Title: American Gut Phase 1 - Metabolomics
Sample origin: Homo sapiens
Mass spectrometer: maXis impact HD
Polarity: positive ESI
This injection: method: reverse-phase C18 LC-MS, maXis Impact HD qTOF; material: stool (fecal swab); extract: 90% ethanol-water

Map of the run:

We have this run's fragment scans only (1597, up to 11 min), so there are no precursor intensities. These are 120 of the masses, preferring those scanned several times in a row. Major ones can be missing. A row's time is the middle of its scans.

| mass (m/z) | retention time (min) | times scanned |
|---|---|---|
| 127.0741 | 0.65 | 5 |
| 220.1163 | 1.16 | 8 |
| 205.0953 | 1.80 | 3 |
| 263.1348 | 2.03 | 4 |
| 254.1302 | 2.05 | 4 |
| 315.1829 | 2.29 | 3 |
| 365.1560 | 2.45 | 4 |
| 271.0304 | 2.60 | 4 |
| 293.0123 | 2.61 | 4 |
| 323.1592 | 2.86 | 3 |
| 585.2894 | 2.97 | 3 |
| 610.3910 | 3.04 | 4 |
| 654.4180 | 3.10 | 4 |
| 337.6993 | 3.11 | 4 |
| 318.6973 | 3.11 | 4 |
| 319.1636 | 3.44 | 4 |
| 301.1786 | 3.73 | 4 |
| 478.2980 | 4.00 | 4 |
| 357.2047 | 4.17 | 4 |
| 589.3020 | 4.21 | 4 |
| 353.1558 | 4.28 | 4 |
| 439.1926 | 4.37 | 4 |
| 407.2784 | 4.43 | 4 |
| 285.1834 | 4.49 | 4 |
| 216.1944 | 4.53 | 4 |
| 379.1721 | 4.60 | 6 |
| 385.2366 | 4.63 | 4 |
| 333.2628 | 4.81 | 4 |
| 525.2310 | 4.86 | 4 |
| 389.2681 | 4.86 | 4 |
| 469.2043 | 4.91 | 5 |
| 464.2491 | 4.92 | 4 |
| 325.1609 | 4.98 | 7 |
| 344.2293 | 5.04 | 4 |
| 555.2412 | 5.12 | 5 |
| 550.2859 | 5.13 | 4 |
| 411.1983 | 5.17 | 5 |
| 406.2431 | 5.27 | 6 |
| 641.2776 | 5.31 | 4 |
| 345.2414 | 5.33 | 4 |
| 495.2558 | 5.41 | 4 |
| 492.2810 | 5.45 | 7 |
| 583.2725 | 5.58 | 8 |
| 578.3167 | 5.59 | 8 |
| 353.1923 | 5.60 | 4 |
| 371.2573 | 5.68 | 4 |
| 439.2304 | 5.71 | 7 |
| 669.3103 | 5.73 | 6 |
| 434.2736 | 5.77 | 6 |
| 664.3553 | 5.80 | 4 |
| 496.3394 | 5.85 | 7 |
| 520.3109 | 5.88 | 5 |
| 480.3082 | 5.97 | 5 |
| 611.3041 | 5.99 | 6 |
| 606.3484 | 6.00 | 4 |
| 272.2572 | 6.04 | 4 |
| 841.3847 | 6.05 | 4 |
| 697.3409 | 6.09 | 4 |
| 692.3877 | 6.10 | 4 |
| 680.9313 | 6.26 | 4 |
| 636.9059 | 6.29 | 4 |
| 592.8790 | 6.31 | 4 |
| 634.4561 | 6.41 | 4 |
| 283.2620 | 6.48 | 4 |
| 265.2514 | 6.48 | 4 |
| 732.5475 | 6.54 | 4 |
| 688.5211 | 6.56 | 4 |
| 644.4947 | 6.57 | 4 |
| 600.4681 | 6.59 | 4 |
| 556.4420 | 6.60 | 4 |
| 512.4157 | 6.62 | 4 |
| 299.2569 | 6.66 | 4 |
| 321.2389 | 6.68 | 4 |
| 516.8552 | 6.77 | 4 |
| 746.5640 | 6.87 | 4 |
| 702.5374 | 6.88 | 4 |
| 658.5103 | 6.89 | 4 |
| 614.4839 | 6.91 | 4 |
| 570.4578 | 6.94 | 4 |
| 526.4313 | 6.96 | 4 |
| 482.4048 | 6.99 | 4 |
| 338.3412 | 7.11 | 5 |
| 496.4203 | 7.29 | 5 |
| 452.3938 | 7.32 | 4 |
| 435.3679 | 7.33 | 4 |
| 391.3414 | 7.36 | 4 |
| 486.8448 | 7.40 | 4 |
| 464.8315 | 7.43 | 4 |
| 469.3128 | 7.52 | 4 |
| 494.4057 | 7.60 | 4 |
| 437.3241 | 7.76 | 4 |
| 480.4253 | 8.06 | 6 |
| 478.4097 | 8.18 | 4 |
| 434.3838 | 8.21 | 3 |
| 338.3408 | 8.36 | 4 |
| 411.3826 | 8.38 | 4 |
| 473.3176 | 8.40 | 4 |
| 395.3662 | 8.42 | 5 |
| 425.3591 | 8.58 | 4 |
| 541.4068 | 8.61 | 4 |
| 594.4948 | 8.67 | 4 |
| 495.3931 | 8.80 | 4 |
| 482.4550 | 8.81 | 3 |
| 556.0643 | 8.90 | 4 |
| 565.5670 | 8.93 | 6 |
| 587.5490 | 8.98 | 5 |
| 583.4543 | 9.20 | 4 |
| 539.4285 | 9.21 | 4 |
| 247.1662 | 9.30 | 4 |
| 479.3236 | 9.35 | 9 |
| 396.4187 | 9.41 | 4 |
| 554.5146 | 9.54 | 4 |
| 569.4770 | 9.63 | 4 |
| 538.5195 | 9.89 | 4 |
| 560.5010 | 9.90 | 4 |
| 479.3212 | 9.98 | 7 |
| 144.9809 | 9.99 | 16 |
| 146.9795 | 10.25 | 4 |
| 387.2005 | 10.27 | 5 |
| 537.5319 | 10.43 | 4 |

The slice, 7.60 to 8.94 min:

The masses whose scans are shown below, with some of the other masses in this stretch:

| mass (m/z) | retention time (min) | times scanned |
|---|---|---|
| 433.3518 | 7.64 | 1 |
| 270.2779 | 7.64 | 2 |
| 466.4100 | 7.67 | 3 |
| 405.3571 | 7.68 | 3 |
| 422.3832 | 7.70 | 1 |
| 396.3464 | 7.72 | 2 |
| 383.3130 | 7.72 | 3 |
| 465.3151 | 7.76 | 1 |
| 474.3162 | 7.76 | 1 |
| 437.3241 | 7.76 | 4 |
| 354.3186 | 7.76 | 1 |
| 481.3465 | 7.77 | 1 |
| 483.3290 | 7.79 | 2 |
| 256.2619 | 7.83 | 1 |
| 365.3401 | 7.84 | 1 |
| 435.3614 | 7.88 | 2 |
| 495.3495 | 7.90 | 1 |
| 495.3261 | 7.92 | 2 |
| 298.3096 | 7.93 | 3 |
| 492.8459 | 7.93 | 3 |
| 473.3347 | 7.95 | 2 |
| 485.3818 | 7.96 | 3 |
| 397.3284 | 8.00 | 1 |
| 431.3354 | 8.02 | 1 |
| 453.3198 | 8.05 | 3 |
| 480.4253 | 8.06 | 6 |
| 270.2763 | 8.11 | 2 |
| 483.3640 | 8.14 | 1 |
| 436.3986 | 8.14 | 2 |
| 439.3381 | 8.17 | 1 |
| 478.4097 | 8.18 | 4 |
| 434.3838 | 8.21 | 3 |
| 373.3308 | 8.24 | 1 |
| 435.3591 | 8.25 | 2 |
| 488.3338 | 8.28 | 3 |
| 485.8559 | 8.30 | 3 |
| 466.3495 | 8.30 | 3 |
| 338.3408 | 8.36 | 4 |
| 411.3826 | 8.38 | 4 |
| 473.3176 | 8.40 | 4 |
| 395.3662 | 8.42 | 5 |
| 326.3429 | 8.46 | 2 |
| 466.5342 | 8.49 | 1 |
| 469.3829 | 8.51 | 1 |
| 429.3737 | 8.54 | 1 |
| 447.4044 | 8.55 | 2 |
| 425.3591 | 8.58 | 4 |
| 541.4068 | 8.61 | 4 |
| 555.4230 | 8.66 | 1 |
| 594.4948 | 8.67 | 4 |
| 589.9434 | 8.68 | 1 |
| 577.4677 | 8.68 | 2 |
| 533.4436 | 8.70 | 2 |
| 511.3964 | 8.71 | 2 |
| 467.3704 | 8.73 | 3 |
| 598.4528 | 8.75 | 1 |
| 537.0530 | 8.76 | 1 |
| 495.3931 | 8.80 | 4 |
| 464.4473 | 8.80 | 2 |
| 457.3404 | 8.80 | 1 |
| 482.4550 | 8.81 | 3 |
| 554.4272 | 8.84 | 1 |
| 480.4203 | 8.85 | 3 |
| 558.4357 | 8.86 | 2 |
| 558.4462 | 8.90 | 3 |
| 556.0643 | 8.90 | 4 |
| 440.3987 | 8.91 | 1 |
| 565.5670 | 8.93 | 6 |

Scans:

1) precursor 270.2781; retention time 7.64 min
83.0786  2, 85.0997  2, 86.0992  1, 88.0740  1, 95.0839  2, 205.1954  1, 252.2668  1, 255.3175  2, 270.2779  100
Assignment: Tentative composition C17H36NO+.

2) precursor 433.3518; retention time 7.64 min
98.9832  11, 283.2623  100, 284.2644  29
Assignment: [M+H]+ of C24H48O6; probably 2-[2-[2-(2-hydroxyethoxy)ethoxy]ethoxy]ethyl hexadecanoate, CCCCCCCCCCCCCCCC(=O)OCCOCCOCCOCCO or a near isomer. Likely class: Fatty Acyls.
Peak formulas, by exact mass:
- 283.2623 C18H35O2+

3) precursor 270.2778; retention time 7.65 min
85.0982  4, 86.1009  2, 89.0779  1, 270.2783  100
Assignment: Tentative composition C17H36NO+. This scan alone may not settle the call.

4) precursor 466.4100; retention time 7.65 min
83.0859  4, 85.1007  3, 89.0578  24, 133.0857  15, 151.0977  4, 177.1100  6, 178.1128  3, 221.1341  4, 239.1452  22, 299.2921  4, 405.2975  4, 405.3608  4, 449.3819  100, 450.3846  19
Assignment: Tentative composition C25H56NO6+. This ion alone may not settle the call.
Peak formulas, by exact mass:
- 449.3819 C25H53O6+

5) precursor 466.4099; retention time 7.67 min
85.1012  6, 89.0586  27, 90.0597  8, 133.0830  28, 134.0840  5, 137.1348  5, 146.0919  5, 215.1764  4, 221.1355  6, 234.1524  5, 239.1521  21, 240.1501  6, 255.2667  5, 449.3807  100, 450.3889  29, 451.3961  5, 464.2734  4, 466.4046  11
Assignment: Tentative composition C25H56NO6+. This ion alone may not settle the call.
Peak formulas, by exact mass:
- 85.1012 C6H13+
- 255.2667 C17H35O+
- 449.3807 C25H53O6+
- 466.4046 C25H56NO6+ (precursor)

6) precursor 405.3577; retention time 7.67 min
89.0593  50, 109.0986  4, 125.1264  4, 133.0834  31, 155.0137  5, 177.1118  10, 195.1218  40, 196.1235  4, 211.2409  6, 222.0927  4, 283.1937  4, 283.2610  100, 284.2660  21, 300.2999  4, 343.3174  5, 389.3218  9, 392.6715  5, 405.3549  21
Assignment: Tentative composition C23H49O5+. This scan alone may not settle the call. Some main peaks are unassigned, so the spectrum may be mixed.

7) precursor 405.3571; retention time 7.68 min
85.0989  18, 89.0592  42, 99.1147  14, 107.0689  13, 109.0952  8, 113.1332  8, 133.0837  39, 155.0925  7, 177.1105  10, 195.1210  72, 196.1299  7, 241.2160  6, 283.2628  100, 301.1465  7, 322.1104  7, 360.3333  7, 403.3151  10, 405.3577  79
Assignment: Tentative composition C23H49O5+. This scan alone may not settle the call.

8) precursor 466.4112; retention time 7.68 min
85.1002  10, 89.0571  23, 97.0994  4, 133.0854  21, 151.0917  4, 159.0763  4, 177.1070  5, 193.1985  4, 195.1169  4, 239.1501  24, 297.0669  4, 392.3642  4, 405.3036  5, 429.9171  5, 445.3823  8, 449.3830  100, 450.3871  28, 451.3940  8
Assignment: Precursor loses NH3 to 449.3830. By mass alone: 85.1002 C6H13+.

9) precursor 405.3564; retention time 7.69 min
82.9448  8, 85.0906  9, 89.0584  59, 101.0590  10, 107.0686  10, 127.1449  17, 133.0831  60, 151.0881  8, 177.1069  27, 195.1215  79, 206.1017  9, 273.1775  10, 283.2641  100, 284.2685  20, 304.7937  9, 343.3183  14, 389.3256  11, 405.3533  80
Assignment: Not annotated.

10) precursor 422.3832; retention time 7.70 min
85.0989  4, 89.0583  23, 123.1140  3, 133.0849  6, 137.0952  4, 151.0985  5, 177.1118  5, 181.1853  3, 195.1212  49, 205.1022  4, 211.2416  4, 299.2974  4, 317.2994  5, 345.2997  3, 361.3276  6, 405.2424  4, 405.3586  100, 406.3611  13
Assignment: Tentatively 2-[2-[2-(2-pentadecoxyethoxy)ethoxy]ethoxy]ethanol, CCCCCCCCCCCCCCCOCCOCCOCCOCCO or a related isomer (C23H48O5, [M+NH4]+). Likely class: Organooxygen compounds.
Peak formulas, by exact mass:
- 137.0952 C9H13O+
- 195.1212 C8H19O5+
- 405.3586 C23H49O5+

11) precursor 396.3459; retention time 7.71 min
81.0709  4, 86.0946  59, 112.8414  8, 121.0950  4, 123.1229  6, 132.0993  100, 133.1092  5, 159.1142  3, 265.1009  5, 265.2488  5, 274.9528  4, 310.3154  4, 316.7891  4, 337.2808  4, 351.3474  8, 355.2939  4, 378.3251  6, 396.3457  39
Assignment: Composition C24H46NO3+; not identified further. This scan alone may not settle the call. Some main peaks are unassigned, so the spectrum may be mixed.

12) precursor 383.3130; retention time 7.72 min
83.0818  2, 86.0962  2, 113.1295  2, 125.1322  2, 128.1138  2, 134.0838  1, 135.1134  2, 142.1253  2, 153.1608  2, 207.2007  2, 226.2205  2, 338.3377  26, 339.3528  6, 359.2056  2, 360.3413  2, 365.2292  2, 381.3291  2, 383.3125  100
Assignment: Tentative composition C21H44NaO4+. This ion alone may not settle the call.

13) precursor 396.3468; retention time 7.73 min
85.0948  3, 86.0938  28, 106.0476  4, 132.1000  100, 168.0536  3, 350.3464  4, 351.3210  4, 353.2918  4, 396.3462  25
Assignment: Composition C24H46NO3+; not identified further. This scan alone may not settle the call. Some main peaks are unassigned, so the spectrum may be mixed.

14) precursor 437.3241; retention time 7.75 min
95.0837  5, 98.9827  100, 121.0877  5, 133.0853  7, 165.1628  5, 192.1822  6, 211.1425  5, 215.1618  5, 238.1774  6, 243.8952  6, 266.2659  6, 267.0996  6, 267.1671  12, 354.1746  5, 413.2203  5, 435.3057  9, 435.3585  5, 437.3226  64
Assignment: Tentative composition C24H46NaO5+. This ion alone may not settle the call.

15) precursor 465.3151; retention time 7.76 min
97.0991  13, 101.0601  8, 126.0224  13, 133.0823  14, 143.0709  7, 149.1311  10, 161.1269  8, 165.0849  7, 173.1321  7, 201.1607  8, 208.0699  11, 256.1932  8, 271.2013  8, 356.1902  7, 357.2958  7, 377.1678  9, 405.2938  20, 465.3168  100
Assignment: Tentative composition C25H46NaO6+. This scan alone may not settle the call.

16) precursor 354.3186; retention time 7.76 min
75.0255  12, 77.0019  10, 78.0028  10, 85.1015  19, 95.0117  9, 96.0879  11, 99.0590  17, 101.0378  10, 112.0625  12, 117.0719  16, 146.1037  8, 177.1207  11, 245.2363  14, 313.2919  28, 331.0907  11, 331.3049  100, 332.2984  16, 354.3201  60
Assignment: By mass alone: 101.0378 C8H5+, 85.1015 C6H13+.

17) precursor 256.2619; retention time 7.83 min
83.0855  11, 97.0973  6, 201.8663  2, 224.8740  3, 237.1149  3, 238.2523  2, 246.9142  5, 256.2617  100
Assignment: Composition C16H34NO+; not identified further. This scan alone may not settle the call.

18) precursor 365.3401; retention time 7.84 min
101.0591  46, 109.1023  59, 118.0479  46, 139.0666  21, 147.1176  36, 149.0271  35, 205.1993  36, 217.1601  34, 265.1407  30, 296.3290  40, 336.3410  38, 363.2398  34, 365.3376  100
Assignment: Tentative composition C24H45O2+. This scan alone may not settle the call.

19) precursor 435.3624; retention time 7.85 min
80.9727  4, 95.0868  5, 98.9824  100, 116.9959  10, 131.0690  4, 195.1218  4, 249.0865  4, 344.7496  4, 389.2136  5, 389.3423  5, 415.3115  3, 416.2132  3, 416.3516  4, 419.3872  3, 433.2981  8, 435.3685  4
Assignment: Composition C24H52O4P+; not identified further. This scan alone may not settle the call. Some main peaks are unassigned, so the spectrum may be mixed.

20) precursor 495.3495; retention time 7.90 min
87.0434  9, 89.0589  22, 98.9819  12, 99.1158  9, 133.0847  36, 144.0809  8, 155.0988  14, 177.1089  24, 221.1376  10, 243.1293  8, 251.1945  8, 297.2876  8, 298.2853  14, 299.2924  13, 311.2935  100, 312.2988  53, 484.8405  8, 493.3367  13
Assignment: Tentative composition C32H47O4+. This scan alone may not settle the call.
Peak formulas, by exact mass:
- 87.0434 C4H7O2+
- 99.1158 C7H15+
- 299.2924 C19H39O2+
- 311.2935 C20H39O2+

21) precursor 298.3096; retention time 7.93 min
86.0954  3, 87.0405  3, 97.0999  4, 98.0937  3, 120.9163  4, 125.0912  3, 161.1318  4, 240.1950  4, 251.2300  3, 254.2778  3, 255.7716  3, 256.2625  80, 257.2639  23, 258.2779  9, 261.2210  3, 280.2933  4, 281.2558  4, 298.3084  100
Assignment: C19H40NO+; most likely C19H39NO as [M+H]+. No structure assigned. This scan alone may not settle the call.
Peak formulas, by exact mass:
- 256.2625 C16H34NO+
- 258.2779 C16H36NO+
- 298.3084 C19H40NO+ (precursor)

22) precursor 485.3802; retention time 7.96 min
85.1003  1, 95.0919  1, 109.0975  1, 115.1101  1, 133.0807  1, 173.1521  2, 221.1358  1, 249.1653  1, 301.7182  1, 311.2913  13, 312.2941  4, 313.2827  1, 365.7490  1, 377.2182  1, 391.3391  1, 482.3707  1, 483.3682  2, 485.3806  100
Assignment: Tentative composition C28H53O6+. This scan alone may not settle the call.

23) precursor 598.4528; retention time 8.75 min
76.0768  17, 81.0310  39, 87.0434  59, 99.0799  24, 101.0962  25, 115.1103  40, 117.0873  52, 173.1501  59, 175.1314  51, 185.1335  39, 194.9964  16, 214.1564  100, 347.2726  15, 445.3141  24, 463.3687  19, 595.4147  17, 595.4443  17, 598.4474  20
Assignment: Tentative composition C30H64NO10+. This scan alone may not settle the call.

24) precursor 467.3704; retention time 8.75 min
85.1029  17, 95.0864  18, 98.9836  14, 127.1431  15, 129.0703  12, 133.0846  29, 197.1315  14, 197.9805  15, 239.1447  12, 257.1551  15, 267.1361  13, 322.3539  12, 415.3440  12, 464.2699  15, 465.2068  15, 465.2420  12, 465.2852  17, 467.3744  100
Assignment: Tentative composition C26H52NaO5+. This ion alone may not settle the call.

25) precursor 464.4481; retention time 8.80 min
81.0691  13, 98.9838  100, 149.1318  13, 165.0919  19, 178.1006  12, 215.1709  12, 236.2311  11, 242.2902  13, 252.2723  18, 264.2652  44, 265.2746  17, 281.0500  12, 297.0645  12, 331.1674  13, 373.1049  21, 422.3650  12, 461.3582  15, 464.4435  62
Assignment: Tentative composition C30H58NO2+. This scan alone may not settle the call. Some main peaks are unassigned, so the spectrum may be mixed.

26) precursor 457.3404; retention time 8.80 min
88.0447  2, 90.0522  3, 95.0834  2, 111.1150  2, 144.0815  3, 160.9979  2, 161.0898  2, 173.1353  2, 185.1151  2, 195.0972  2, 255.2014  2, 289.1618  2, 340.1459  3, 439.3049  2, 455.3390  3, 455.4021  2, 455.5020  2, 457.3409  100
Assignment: Tentative composition C24H51NaO4P+. This scan alone may not settle the call.

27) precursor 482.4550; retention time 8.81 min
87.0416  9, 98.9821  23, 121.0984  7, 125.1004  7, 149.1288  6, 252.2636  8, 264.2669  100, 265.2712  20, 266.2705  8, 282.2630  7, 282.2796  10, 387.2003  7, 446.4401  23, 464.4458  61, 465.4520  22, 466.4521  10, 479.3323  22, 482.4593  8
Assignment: [M+H]+ of Cer 18:1;O2/12:0, C30H59NO3 (rule-based lipid annotation).
Peak formulas, by exact mass:
- 264.2669 C18H34N+
- 282.2796 C18H36NO+
- 464.4458 C30H58NO2+
- 482.4593 C30H60NO3+ (precursor)

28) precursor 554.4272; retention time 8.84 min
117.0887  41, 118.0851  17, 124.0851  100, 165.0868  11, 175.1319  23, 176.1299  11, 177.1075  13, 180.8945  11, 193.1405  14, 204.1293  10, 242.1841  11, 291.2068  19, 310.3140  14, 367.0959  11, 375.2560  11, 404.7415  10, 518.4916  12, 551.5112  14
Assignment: By mass alone: 118.0851 C5H12NO2+.

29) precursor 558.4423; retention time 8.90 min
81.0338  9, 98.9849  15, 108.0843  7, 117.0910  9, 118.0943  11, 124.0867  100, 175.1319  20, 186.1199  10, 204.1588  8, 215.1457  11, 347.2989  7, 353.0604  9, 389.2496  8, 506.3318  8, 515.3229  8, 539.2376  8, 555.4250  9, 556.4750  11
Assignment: By mass alone: 117.0910 C6H13O2+, 81.0338 C5H5O+.

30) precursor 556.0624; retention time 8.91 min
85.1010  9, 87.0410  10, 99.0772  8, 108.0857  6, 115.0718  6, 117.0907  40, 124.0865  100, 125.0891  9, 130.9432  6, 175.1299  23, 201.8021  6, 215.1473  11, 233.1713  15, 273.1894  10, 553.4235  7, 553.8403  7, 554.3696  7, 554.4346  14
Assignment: By mass alone: 85.1010 C6H13+.

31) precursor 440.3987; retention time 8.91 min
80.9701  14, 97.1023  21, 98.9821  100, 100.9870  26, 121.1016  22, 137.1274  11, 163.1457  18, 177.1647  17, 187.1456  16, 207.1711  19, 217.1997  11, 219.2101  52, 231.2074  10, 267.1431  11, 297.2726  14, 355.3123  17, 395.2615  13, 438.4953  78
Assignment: By mass alone: 121.1016 C9H13+.

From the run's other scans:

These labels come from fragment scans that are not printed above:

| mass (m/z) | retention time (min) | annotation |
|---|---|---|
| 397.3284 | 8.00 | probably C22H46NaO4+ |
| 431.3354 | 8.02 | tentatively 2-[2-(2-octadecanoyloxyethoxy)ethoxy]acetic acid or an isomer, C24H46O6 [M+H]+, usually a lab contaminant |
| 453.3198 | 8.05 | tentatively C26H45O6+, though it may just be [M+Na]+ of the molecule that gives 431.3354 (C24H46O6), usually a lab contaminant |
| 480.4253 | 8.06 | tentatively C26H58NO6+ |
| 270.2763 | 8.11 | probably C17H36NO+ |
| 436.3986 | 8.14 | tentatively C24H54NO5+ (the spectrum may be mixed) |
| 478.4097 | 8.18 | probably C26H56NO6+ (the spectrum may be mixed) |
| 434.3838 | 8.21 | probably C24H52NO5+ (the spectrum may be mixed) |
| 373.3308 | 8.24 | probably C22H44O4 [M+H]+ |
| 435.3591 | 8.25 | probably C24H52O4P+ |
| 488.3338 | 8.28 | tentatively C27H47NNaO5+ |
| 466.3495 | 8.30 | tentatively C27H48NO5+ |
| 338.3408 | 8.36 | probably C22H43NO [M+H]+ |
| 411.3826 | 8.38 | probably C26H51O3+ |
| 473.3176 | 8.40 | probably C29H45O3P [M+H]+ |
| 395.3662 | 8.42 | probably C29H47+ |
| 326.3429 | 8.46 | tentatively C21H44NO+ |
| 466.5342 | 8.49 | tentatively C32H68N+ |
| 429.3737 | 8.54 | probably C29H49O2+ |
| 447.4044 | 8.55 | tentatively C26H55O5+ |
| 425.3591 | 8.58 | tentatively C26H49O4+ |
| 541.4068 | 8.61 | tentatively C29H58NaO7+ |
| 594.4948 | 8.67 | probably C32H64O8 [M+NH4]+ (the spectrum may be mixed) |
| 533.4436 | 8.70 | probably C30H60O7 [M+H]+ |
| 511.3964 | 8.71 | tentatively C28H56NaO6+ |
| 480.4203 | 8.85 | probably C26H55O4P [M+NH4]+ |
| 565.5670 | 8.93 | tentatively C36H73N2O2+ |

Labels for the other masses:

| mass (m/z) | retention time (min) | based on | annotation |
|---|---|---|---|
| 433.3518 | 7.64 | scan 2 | likely 2-[2-[2-(2-hydroxyethoxy)ethoxy]ethoxy]ethyl hexadecanoate or an isomer, C24H48O6 [M+H]+, usually a lab contaminant |
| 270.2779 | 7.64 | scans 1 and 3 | tentatively C17H36NO+ |
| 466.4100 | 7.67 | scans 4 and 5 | tentatively C25H56NO6+ |
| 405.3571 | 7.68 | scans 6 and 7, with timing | probably [M+H]+ of the molecule that gives 422.3832 (C23H48O5), usually a lab contaminant |
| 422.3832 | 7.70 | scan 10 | tentatively 2-[2-[2-(2-pentadecoxyethoxy)ethoxy]ethoxy]ethanol or an isomer, C23H48O5 [M+NH4]+, usually a lab contaminant |
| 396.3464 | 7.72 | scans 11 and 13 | probably C24H46NO3+ (the spectrum may be mixed) |
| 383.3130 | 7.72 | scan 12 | tentatively C21H44NaO4+ |
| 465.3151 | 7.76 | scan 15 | tentatively C25H46NaO6+ |
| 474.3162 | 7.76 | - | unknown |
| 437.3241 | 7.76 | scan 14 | tentatively C24H46NaO5+ |
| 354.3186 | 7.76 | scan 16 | unknown |
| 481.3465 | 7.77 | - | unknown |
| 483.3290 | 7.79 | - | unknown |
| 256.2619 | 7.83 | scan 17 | probably C16H34NO+ |
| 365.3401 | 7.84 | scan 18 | tentatively C24H45O2+ |
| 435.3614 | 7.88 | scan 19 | probably C24H52O4P+ (the spectrum may be mixed) |
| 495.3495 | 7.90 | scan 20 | tentatively C32H47O4+ |
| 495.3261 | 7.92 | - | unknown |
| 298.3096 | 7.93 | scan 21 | probably C19H39NO [M+H]+ |
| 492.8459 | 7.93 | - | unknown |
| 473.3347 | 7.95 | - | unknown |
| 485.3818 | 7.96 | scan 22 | tentatively C28H53O6+ |
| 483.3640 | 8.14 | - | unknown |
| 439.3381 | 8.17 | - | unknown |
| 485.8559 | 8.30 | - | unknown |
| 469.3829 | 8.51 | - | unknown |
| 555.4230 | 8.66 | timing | probably [M+Na]+ of the molecule that gives 533.4436 (C30H60O7) |
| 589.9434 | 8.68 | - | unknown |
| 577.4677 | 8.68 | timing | probably [M+H]+ of the molecule that gives 594.4948 (C32H64O8) |
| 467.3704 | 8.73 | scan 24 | tentatively C26H52NaO5+ |
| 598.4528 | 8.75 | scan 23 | tentatively C30H64NO10+ |
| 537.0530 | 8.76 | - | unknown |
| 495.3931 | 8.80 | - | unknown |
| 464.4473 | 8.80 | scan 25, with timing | probably [M+H-H2O]+ of the molecule that gives 482.4550 (Cer 18:1;O2/12:0) |
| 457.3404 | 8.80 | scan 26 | tentatively C24H51NaO4P+ |
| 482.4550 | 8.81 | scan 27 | Cer 18:1;O2/12:0, C30H59NO3 [M+H]+ |
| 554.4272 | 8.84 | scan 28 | unknown |
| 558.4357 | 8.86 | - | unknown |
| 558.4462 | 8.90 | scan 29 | unknown |
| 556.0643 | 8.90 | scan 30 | unknown |
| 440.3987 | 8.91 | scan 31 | unknown |

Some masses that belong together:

- At 7.70 min, 2 masses probably come from one molecule, tentatively 2-[2-[2-(2-pentadecoxyethoxy)ethoxy]ethoxy]ethanol or an isomer (C23H48O5), usually a lab contaminant: 422.3832 [M+NH4]+ and 405.3571 [M+H]+.
- At 8.67 min, 2 masses probably come from one molecule, C32H64O8: 594.4948 [M+NH4]+ and 577.4677 [M+H]+.
- At 8.70 min, 2 masses probably come from one molecule, C30H60O7: 533.4436 [M+H]+ and 555.4230 [M+Na]+.
- At 8.81 min, 2 masses probably come from one molecule, Cer 18:1;O2/12:0 (C30H59NO3): 482.4550 [M+H]+ and 464.4473 [M+H-H2O]+.